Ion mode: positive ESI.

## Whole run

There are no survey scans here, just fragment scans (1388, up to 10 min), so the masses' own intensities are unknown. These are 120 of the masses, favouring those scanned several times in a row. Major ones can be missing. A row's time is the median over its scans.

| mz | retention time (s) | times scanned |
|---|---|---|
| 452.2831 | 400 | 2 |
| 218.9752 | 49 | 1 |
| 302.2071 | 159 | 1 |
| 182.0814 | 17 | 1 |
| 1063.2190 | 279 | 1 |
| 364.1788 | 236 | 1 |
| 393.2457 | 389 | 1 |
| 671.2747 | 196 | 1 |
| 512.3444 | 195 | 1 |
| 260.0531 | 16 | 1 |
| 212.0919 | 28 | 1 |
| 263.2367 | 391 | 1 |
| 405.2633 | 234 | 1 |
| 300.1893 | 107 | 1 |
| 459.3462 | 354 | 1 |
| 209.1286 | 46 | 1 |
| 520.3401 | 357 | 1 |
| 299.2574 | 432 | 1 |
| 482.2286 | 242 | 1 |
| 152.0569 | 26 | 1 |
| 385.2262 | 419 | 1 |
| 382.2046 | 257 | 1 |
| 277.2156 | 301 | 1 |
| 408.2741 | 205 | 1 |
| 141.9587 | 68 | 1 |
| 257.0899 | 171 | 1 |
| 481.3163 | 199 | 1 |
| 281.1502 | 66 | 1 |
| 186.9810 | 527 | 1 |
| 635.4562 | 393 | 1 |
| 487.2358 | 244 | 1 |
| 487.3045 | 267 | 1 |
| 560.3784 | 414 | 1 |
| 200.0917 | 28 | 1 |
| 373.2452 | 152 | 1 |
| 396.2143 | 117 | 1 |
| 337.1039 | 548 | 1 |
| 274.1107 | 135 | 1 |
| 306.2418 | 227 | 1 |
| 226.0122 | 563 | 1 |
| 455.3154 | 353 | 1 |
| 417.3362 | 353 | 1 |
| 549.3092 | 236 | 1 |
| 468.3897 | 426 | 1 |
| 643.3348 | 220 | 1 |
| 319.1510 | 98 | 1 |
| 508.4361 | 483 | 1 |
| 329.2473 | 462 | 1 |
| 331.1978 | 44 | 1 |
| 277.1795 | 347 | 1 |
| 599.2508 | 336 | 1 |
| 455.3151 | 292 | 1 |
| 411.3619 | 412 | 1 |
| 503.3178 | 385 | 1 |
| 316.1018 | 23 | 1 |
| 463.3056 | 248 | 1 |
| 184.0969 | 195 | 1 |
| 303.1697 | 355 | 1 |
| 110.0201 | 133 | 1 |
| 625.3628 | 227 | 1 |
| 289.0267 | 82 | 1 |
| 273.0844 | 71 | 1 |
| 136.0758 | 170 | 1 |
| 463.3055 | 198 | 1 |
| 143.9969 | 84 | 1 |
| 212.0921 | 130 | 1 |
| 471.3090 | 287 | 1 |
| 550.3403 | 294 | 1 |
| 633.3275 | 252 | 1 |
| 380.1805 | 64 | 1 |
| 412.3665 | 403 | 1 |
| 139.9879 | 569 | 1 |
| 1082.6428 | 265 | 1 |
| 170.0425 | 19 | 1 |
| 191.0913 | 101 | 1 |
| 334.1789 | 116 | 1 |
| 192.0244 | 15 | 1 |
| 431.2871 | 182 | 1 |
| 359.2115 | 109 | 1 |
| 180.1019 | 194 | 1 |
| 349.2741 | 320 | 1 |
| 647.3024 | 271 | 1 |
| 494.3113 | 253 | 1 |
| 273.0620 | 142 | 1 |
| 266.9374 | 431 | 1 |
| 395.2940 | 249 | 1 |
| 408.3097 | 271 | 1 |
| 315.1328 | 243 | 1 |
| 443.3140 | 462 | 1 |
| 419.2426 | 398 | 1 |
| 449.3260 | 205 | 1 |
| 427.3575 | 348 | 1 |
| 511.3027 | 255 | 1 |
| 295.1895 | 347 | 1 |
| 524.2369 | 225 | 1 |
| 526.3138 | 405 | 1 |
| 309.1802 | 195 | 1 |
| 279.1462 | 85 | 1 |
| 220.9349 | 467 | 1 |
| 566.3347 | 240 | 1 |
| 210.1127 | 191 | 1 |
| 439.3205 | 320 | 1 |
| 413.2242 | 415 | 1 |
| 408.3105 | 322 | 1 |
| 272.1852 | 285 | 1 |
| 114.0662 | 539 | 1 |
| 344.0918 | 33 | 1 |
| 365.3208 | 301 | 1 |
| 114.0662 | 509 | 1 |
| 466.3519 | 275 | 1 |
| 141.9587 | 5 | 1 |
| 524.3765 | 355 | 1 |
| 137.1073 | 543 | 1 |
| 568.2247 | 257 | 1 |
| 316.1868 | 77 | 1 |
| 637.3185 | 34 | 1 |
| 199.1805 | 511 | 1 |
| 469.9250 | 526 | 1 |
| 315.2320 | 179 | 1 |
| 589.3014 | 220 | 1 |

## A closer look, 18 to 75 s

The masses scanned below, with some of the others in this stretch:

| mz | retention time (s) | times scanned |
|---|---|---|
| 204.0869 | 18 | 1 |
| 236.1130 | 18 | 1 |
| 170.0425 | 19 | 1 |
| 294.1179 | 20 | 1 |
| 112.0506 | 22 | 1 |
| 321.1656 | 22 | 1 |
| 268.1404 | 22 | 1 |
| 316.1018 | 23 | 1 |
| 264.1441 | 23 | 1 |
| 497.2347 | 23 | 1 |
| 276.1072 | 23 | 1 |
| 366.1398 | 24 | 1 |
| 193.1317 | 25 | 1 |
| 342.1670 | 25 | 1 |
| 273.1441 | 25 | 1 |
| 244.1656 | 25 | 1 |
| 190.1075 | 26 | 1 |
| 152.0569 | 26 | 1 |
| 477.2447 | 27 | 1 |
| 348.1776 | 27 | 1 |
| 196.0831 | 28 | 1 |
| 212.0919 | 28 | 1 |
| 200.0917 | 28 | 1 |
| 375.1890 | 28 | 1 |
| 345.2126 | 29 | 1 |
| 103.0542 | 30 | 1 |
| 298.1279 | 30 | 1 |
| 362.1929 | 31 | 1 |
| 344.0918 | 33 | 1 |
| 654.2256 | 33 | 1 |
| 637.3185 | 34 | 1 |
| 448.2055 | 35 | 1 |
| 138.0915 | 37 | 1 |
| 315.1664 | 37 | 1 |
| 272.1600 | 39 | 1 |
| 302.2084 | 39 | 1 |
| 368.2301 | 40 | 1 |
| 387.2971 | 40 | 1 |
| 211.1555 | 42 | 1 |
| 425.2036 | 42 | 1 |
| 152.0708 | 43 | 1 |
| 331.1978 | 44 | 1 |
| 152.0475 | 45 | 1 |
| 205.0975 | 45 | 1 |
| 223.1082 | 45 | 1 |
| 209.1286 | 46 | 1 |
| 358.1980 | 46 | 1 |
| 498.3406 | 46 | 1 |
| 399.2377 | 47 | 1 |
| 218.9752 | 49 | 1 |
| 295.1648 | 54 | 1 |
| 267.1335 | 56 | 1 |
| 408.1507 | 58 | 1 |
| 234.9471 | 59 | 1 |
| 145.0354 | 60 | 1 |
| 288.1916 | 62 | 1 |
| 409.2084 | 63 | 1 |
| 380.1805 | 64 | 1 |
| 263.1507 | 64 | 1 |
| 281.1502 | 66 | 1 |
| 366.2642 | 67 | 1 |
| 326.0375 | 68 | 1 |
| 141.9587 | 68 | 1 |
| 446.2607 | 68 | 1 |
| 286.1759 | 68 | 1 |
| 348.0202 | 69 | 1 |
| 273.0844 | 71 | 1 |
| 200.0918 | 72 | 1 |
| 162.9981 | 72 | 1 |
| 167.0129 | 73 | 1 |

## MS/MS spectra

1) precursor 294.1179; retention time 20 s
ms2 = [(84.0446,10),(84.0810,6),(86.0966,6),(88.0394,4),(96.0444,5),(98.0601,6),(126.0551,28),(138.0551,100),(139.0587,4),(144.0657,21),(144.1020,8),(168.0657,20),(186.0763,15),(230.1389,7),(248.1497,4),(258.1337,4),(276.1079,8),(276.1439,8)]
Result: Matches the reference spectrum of N-Acetylmuramic Acid. Formula C11H19NO8, ion [M+H]+, structure CC(=O)NC1C(O)OC(CO)C(O)C1OC(C)C(=O)O. Compound class: Organic oxygen compounds / Organooxygen compounds.
Annotated peaks: 84.0446 C4H6NO+; 96.0444 C5H6NO+; 98.0601 C5H8NO+; 126.0551 C6H8NO2+; 138.0551 C7H8NO2+; 144.0657 C6H10NO3+; 168.0657 C8H10NO3+; 186.0763 C8H12NO4+; 276.1079 C11H18NO7+ (loss of H2O)

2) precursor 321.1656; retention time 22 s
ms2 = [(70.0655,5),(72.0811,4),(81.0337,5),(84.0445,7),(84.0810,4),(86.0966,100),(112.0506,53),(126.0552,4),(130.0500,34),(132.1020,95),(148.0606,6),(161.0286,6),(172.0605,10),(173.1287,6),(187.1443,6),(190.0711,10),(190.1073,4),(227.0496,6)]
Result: Tentative composition C13H25N2O7+. This ion alone may not settle the call. Confidence 0.64.
Annotated peaks: 70.0655 C4H8N+; 72.0811 C4H10N+; 81.0337 C5H5O+; 84.0445 C4H6NO+; 84.0810 C5H10N+; 86.0966 C5H12N+; 126.0552 C6H8NO2+; 130.0500 C5H8NO3+; 132.1020 C6H14NO2+; 148.0606 C5H10NO4+; 172.0605 C7H10NO4+; 173.1287 C8H17N2O2+; 187.1443 C9H19N2O2+; 190.0711 C7H12NO5+; 190.1073 C8H16NO4+

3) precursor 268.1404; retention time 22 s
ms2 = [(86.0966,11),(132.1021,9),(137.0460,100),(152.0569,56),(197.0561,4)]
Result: C11H18N5O3+; most likely C11H17N5O3 as [M+H]+. No structure assigned. Confidence 0.81. Likely class: Carboxylic acids and derivatives. This scan alone may not settle the call.
Annotated peaks: 86.0966 C5H12N+; 132.1021 C6H14NO2+; 137.0460 C5H5N4O+; 152.0569 C5H6N5O+

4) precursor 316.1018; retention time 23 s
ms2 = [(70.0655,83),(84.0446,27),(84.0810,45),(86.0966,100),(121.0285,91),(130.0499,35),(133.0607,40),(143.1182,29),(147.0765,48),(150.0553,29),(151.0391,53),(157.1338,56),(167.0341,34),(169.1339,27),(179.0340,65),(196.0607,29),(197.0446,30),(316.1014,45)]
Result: Tentative composition C13H18NO8+. Confidence 0.78.
Annotated peaks: 70.0655 C4H8N+; 84.0446 C4H6NO+; 84.0810 C5H10N+; 86.0966 C5H12N+; 121.0285 C7H5O2+; 130.0499 C5H8NO3+; 150.0553 C8H8NO2+; 151.0391 C8H7O3+; 167.0341 C8H7O4+; 179.0340 C9H7O4+; 196.0607 C9H10NO4+; 197.0446 C9H9O5+; 316.1014 precursor

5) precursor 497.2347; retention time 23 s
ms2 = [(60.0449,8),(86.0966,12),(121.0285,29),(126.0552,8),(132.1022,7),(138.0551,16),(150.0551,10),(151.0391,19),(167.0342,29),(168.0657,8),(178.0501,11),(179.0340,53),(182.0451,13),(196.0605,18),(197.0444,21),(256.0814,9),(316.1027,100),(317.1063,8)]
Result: Small ions: 132.1022 C6H14NO2+, 126.0552 C6H8NO2+, 86.0966 C5H12N+, 60.0449 C2H6NO+.

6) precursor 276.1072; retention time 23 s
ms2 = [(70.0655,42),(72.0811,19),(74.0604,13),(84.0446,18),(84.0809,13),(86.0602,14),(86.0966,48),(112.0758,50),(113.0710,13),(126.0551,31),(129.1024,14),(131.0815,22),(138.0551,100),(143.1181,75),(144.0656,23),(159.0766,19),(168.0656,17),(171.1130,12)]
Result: Elutes with scan 1, and the two masses fit one molecule, C11H19NO8, as [M+H]+ there and [M+H-H2O]+ here. [M+H-H2O]+ of C11H19NO8; best candidate, uncertain: N-Acetylmuramic Acid, CC(=O)NC1C(O)OC(CO)C(O)C1OC(C)C(=O)O. Confidence 0.58.
Possible structures (probability): N-Acetylmuramic Acid, CC(=O)NC1C(O)OC(CO)C(O)C1OC(C)C(=O)O as [M+H-H2O]+, p=65%; CC(O)=NC1C2OCC(O2)C(O)C1OC(C)C(=O)O as [M+H]+, p=18%; other, p=17%
Annotated peaks: 70.0655 C4H8N+; 72.0811 C4H10N+; 74.0604 C3H8NO+; 84.0446 C4H6NO+; 84.0809 C5H10N+; 86.0602 C4H8NO+; 86.0966 C5H12N+; 112.0758 C6H10NO+; 126.0551 C6H8NO2+; 138.0551 C7H8NO2+; 144.0656 C6H10NO3+; 168.0656 C8H10NO3+

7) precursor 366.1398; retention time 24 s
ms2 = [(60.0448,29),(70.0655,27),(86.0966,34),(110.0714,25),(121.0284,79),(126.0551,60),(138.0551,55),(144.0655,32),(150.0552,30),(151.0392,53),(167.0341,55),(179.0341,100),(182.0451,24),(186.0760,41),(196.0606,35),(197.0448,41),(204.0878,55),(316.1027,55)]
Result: Tentatively N-acetyl-9-O-acetyl-2-O-methyl-alpha-neuraminic acid, COC1(C(=O)O)CC(O)C(NC(C)=O)C(C(O)C(O)COC(C)=O)O1 or a related isomer (C14H23NO10, [M+H]+). Confidence 0.50. Likely class: Organooxygen compounds.
Possible structures for C14H23NO10 [M+H]+ (probability): N-acetyl-9-O-acetyl-2-O-methyl-alpha-neuraminic acid, COC1(C(=O)O)CC(O)C(NC(C)=O)C(C(O)C(O)COC(C)=O)O1, p=35%; COC(COC(C)=O)C(O)C1OC(O)(C(=O)O)CC(O)C1NC(C)=O, p=7%; COC1(C(=O)O)CC(OC(C)=O)C(NC(C)=O)C(C(O)C(O)CO)O1, p=5%; COC(CO)C(O)C1OC(O)(C(=O)O)CC(OC(C)=O)C1NC(C)=O, p=3%; other, p=50%
Annotated peaks: 60.0448 C2H6NO+; 70.0655 C4H8N+; 86.0966 C5H12N+; 121.0284 C7H5O2+; 126.0551 C6H8NO2+; 138.0551 C7H8NO2+; 144.0655 C6H10NO3+; 150.0552 C8H8NO2+; 151.0392 C8H7O3+; 167.0341 C8H7O4+; 179.0341 C9H7O4+; 182.0451 C8H8NO4+; 186.0760 C8H12NO4+; 196.0606 C9H10NO4+; 197.0448 C9H9O5+; 204.0878 C8H14NO5+; 316.1027 C13H18NO8+

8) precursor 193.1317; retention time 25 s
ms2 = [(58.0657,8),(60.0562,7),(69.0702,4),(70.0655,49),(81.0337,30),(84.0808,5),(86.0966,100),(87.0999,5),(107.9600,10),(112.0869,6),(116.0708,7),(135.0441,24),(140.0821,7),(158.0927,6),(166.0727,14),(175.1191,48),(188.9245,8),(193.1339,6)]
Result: Small ions: 86.0966 C5H12N+, 70.0655 C4H8N+, 58.0657 C3H8N+.

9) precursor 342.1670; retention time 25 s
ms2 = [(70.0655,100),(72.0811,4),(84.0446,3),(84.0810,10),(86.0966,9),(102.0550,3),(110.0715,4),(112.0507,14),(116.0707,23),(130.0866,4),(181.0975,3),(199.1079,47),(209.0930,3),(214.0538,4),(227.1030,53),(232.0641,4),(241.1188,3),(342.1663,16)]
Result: Likely Pro-Glu-Pro, O=C(O)CCC(NC(=O)C1CCCN1)C(=O)N1CCCC1C(=O)O or a close isomer (C15H23N3O6, [M+H]+). Confidence 0.72. Likely class: Polypeptides.
Annotated peaks: 70.0655 C4H8N+; 84.0810 C5H10N+; 86.0966 C5H12N+; 110.0715 C5H8N3+; 112.0507 C4H6N3O+; 116.0707 C5H10NO2+; 130.0866 C6H12NO2+; 199.1079 C9H15N2O3+; 227.1030 C10H15N2O4+; 342.1663 precursor

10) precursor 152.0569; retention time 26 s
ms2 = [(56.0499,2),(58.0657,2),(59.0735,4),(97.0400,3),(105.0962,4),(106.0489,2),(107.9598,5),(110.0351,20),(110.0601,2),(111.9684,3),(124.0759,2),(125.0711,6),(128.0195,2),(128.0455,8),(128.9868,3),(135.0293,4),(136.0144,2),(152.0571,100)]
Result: Ion formula C5H6N5O+; adduct and structure open.

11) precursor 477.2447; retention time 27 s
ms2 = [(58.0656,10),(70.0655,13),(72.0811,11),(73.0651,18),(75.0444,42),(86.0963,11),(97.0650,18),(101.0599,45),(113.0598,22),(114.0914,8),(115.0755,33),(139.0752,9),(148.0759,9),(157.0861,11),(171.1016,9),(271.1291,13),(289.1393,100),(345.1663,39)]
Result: Small ions: 101.0599 C5H9O2+, 97.0650 C6H9O+, 86.0963 C5H12N+, 75.0444 C3H7O2+, 73.0651 C4H9O+, 72.0811 C4H10N+, 70.0655 C4H8N+, 58.0656 C3H8N+. Ranked ion formulas (unconfirmed): C21H37N2O10+ 0.31.

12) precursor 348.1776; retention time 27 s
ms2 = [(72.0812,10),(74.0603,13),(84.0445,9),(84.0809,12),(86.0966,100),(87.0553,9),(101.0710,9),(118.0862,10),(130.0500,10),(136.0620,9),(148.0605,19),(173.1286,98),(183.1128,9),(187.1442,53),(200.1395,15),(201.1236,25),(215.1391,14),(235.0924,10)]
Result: C14H26N3O7+; most likely C14H25N3O7 as [M+H]+. No structure assigned. Confidence 0.97. Likely class: Polypeptides.
Possible structures for C14H25N3O7 [M+H]+ (probability): Leu-Ser-Glu, CC(C)CC(N)C(=O)NC(CO)C(=O)NC(CCC(=O)O)C(=O)O, p=17%; other, p=83%
Annotated peaks: 72.0812 C4H10N+; 74.0603 C3H8NO+; 84.0445 C4H6NO+; 84.0809 C5H10N+; 86.0966 C5H12N+; 87.0553 C3H7N2O+; 101.0710 C4H9N2O+; 118.0862 C5H12NO2+; 130.0500 C5H8NO3+; 148.0605 C5H10NO4+; 173.1286 C8H17N2O2+; 183.1128 C9H15N2O2+; 187.1442 C9H19N2O2+; 200.1395 C9H18N3O2+; 201.1236 C9H17N2O3+; 215.1391 C10H19N2O3+; 235.0924 C8H15N2O6+

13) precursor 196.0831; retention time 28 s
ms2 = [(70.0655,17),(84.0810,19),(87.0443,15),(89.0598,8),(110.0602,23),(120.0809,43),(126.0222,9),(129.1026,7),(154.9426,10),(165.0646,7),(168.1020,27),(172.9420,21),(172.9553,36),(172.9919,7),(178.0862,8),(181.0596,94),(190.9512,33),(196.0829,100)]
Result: Tentative composition C7H10N5O2+. The call may need more than this one scan.

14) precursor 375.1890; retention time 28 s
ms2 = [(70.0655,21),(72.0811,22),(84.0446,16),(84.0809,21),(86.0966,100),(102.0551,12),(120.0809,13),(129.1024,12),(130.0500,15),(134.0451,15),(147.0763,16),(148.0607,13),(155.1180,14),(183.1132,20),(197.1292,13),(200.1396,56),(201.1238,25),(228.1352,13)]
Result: Tentatively Leu-Asp-Gln, CC(C)CC(N)C(=O)NC(CC(=O)O)C(=O)NC(CCC(N)=O)C(=O)O or a related isomer (C15H26N4O7, [M+H]+). Confidence 0.52.
Annotated peaks: 70.0655 C4H8N+; 72.0811 C4H10N+; 84.0446 C4H6NO+; 84.0809 C5H10N+; 86.0966 C5H12N+; 102.0551 C4H8NO2+; 120.0809 C8H10N+; 129.1024 C6H13N2O+; 130.0500 C5H8NO3+; 134.0451 C4H8NO4+; 147.0763 C5H11N2O3+; 148.0607 C5H10NO4+; 155.1180 C8H15N2O+; 183.1132 C9H15N2O2+; 197.1292 C10H17N2O2+; 200.1396 C9H18N3O2+; 201.1238 C9H17N2O3+; 228.1352 C10H18N3O3+

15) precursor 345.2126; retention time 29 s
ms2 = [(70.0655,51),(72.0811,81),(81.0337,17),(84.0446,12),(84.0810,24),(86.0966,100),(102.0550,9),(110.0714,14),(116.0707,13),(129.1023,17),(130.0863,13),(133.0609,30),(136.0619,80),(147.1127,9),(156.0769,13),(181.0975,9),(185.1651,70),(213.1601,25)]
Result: C15H29N4O5+; most likely C15H28N4O5 as [M+H]+. No structure assigned. Confidence 0.89. Likely class: Polypeptides. This scan alone may not settle the call.
Possible structures for C15H28N4O5 [M+H]+ (probability): Val-Leu-Asn, CC(C)CC(NC(=O)C(N)C(C)C)C(=O)NC(CC(N)=O)C(=O)O, p=17%; Val-Ile-Asn, CCC(C)C(NC(=O)C(N)C(C)C)C(=O)NC(CC(N)=O)C(=O)O, p=7%; other, p=76%
Annotated peaks: 70.0655 C4H8N+; 72.0811 C4H10N+; 81.0337 C5H5O+; 84.0446 C4H6NO+; 84.0810 C5H10N+; 86.0966 C5H12N+; 102.0550 C4H8NO2+; 110.0714 C5H8N3+; 116.0707 C5H10NO2+; 129.1023 C6H13N2O+; 130.0863 C6H12NO2+; 133.0609 C4H9N2O3+; 147.1127 C6H15N2O2+; 156.0769 C6H10N3O2+; 181.0975 C9H13N2O2+; 185.1651 C10H21N2O+; 213.1601 C11H21N2O2+

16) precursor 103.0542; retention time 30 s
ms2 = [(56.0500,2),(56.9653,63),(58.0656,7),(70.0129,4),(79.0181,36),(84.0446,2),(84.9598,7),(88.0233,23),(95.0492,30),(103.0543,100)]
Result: Tentative composition C8H7+. Possibly formed in the source. Some main peaks are unassigned, so the spectrum may be mixed.

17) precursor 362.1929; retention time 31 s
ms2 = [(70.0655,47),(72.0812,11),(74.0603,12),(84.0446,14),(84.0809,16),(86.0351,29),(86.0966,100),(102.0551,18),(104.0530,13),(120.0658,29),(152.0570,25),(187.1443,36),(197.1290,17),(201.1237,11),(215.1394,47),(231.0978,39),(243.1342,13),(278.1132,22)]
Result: Tentatively Ile-Glu-Thr, CCC(C)C(N)C(=O)NC(CCC(=O)O)C(=O)NC(C(=O)O)C(C)O or a related isomer (C15H27N3O7, [M+H]+). Confidence 0.51. Likely class: Polypeptides.
Possible structures for C15H27N3O7 [M+H]+ (probability): Ile-Glu-Thr, CCC(C)C(N)C(=O)NC(CCC(=O)O)C(=O)NC(C(=O)O)C(C)O, p=42%; Leu-Glu-Thr, CC(C)CC(N)C(=O)NC(CCC(=O)O)C(=O)NC(C(=O)O)C(C)O, p=7%; other, p=51%
Annotated peaks: 70.0655 C4H8N+; 72.0812 C4H10N+; 74.0603 C3H8NO+; 84.0446 C4H6NO+; 84.0809 C5H10N+; 86.0966 C5H12N+; 102.0551 C4H8NO2+; 120.0658 C4H10NO3+; 187.1443 C9H19N2O2+; 197.1290 C10H17N2O2+; 201.1237 C9H17N2O3+; 215.1394 C10H19N2O3+; 231.0978 C9H15N2O5+; 243.1342 C11H19N2O4+; 278.1132 C13H16N3O4+

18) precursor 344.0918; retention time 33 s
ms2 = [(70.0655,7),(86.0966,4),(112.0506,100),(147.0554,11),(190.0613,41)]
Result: Small ions: 70.0655 C4H8N+. Ranked ion formulas (unconfirmed): C13H18N3O6S+ 0.32.

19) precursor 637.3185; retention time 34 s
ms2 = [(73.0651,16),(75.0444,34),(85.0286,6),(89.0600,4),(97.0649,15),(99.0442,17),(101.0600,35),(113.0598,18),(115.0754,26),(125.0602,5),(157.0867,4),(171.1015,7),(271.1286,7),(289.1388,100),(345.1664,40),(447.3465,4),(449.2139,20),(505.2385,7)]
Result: Small ions: 125.0602 C7H9O2+, 101.0600 C5H9O2+, 85.0286 C4H5O2+, 75.0444 C3H7O2+, 73.0651 C4H9O+. Ranked ion formulas (unconfirmed): C28H49N2O14+ 0.27.

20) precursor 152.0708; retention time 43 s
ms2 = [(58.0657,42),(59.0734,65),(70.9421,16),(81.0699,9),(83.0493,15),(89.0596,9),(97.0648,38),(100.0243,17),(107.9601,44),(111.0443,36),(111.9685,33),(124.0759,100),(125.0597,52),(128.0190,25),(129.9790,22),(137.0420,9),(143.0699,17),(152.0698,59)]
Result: Ion formula C8H10NO2+; adduct and structure open.

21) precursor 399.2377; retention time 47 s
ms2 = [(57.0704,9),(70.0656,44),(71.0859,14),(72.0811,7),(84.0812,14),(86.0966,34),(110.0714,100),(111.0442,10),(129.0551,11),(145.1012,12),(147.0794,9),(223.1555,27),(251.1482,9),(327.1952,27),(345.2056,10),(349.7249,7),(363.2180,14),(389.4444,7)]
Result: Precursor loses 2 H2O to 363.2180, 3 H2O to 345.2056. Small ions: 145.1012 C11H13+, 129.0551 C6H9O3+, 86.0966 C5H12N+, 84.0812 C5H10N+, 72.0811 C4H10N+, 71.0859 C5H11+, 70.0656 C4H8N+, 57.0704 C4H9+.

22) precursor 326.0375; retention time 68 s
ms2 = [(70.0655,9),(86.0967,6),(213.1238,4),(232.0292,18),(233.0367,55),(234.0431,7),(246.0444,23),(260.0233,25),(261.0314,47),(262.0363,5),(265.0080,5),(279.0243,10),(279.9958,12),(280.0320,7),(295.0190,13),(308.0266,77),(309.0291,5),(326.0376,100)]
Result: Likely Urothion, CSc1c(C(O)CO)sc2nc3nc(N)[nH]c(=O)c3nc12 (C11H11N5O3S2, [M+H]+). Confidence 0.77. Likely class: Pteridines and derivatives.
Possible structures for C11H11N5O3S2 [M+H]+ (probability): Urothion, CSc1c(C(O)CO)sc2nc3nc(N)[nH]c(=O)c3nc12, p=77%; other, p=23%
Annotated peaks: 70.0655 C4H8N+; 232.0292 C9H6N5OS+ (loss of C2H6O2S); 233.0367 C9H7N5OS+•; 246.0444 C10H8N5OS+ (loss of CH4O2S); 260.0233 C10H6N5O2S+; 261.0314 C10H7N5O2S+•; 279.0243 C10H9N5OS2+•; 279.9958 C9H6N5O2S2+ (loss of C2H6O); 280.0320 C10H10N5OS2+ (loss of CH2O2); 295.0190 C10H9N5O2S2+•; 308.0266 C11H10N5O2S2+ (loss of H2O); 326.0376 precursor

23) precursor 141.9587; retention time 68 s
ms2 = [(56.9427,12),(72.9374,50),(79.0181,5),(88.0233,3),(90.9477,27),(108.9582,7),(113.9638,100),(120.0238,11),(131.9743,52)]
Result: Reads as inorganic or metal-containing ion. Confidence 0.80.

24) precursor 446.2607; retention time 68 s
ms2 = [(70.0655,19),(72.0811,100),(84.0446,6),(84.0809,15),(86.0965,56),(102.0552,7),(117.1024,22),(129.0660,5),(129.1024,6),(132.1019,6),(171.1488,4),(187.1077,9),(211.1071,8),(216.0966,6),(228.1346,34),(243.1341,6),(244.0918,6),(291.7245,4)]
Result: C19H36N5O7+; most likely C19H35N5O7 as [M+H]+. No structure assigned. Confidence 0.77.
Annotated peaks: 70.0655 C4H8N+; 72.0811 C4H10N+; 84.0446 C4H6NO+; 84.0809 C5H10N+; 86.0965 C5H12N+; 102.0552 C4H8NO2+; 117.1024 C5H13N2O+; 129.0660 C5H9N2O2+; 129.1024 C6H13N2O+; 132.1019 C6H14NO2+; 171.1488 C9H19N2O+; 187.1077 C8H15N2O3+; 211.1071 C10H15N2O3+; 228.1346 C10H18N3O3+; 243.1341 C11H19N2O4+; 244.0918 C9H14N3O5+

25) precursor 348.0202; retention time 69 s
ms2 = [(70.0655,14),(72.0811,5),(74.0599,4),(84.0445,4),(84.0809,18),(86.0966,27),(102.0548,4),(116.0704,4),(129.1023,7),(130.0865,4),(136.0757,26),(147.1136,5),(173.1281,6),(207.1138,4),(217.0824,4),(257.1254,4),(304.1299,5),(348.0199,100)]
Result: Elutes with scan 22, and together they fit one molecule, C11H11N5O3S2, as [M+H]+ there and [M+Na]+ here. That would make the ion C11H11N5NaO3S2+.

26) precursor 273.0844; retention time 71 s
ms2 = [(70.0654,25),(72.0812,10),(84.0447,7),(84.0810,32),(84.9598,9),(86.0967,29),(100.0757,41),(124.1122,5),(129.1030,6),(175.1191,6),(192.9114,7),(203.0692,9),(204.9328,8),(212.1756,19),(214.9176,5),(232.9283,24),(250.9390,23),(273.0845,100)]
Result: Ion formula C12H14N2NaO4+; adduct and structure open. This ion alone may not settle the call.

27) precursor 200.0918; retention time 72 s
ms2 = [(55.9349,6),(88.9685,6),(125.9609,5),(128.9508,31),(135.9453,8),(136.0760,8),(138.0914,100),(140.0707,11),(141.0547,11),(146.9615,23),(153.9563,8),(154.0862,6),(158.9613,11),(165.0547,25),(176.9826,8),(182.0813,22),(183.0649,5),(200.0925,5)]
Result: Tentative composition C9H14NO4+. This ion alone may not settle the call. Confidence 0.75.
Annotated peaks: 136.0760 C8H10NO+ (loss of CH2O2 + H2O); 138.0914 C8H12NO+ (loss of CH2O3); 140.0707 C7H10NO2+ (loss of C2H4O2); 141.0547 C7H9O3+ (loss of C2H5NO); 154.0862 C8H12NO2+ (loss of CH2O2); 165.0547 C9H9O3+ (loss of H2O + NH3); 182.0813 C9H12NO3+ (loss of H2O); 183.0649 C9H11O4+ (loss of NH3); 200.0925 precursor

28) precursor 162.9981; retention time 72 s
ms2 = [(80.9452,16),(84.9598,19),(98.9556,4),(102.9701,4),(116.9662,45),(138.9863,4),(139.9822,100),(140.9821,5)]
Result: Reads as inorganic or metal-containing ion. Confidence 0.80.

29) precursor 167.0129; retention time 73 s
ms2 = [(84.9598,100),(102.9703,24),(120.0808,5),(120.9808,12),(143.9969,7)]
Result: Reads as inorganic or metal-containing ion. Confidence 0.80.

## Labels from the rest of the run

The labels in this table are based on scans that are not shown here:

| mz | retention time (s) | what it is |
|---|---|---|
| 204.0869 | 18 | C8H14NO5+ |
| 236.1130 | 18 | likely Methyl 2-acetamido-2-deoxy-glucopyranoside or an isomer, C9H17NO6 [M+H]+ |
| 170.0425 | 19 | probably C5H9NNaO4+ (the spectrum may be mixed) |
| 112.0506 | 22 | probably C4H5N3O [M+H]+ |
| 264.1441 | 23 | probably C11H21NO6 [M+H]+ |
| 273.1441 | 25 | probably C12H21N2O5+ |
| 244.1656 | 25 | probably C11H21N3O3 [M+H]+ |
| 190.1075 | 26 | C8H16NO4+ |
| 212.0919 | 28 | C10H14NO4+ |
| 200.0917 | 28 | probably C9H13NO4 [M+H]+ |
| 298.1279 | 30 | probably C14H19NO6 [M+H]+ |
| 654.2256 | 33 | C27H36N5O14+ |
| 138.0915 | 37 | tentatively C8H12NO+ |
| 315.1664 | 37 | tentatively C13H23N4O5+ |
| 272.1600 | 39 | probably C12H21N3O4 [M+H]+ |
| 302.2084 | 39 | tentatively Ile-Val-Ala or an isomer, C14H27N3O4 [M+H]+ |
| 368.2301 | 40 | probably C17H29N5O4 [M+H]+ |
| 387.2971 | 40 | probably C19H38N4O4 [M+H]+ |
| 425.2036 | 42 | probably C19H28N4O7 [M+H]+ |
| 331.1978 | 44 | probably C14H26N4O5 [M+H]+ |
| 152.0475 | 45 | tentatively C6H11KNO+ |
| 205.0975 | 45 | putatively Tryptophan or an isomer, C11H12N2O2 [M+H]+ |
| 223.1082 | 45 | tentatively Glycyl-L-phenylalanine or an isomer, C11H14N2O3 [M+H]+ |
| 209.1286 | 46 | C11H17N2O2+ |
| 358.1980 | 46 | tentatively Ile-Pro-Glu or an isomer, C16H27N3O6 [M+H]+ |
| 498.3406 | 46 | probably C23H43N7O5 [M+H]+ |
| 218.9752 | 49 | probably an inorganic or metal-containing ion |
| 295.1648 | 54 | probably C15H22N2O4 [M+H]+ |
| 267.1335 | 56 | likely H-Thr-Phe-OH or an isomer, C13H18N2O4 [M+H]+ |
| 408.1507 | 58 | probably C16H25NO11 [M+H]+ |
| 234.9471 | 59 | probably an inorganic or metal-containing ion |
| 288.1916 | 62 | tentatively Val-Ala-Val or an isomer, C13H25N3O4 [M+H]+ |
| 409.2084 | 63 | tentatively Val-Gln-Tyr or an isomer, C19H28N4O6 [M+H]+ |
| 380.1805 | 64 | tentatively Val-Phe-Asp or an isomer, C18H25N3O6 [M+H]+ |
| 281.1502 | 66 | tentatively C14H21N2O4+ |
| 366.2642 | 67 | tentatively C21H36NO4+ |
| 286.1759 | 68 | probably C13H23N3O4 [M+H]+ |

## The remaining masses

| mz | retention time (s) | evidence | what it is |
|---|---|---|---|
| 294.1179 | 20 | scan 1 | putatively N-Acetylmuramic Acid, C11H19NO8 [M+H]+ |
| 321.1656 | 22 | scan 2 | tentatively C13H25N2O7+ |
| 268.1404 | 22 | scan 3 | probably C11H17N5O3 [M+H]+ |
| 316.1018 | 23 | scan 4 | tentatively C13H18NO8+ |
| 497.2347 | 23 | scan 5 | unassigned |
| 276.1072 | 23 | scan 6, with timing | probably [M+H-H2O]+ of the molecule that gives 294.1179 (putatively N-Acetylmuramic Acid) |
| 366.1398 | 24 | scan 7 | tentatively N-acetyl-9-O-acetyl-2-O-methyl-alpha-neuraminic acid or an isomer, C14H23NO10 [M+H]+ |
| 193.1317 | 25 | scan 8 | unassigned |
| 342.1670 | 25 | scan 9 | likely Pro-Glu-Pro or an isomer, C15H23N3O6 [M+H]+ |
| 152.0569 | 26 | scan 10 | probably C5H6N5O+ |
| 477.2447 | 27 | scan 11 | unassigned |
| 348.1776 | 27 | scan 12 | probably C14H25N3O7 [M+H]+ |
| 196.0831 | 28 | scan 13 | tentatively C7H10N5O2+ |
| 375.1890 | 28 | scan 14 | tentatively Leu-Asp-Gln or an isomer, C15H26N4O7 [M+H]+ |
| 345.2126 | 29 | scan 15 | probably C15H28N4O5 [M+H]+ |
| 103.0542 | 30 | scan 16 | tentatively C8H7+ (the spectrum may be mixed) |
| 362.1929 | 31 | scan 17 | tentatively Ile-Glu-Thr or an isomer, C15H27N3O7 [M+H]+ |
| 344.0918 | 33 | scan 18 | unassigned |
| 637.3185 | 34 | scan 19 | unassigned |
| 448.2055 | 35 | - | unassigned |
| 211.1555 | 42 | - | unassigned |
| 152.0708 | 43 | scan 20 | probably C8H10NO2+ |
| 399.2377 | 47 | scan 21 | unassigned |
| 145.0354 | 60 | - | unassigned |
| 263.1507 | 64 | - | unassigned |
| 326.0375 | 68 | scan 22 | likely Urothion, C11H11N5O3S2 [M+H]+ |
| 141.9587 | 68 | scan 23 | probably an inorganic or metal-containing ion |
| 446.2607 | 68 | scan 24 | probably C19H35N5O7 [M+H]+ |
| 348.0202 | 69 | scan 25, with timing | probably [M+Na]+ of the molecule that gives 326.0375 (likely Urothion) |
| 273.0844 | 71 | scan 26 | probably C12H14N2NaO4+ |
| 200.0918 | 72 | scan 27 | tentatively C9H14NO4+ |
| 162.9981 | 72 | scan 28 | probably an inorganic or metal-containing ion |
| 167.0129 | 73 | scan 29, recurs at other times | probably an inorganic or metal-containing ion (perhaps background, or a peak's tail) |

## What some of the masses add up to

- At 20 s, 2 masses probably come from one molecule, putatively N-Acetylmuramic Acid (C11H19NO8): 294.1179 [M+H]+ and 276.1072 [M+H-H2O]+.
- At 68 s, 2 masses probably come from one molecule, likely Urothion (C11H11N5O3S2): 326.0375 [M+H]+ and 348.0202 [M+Na]+.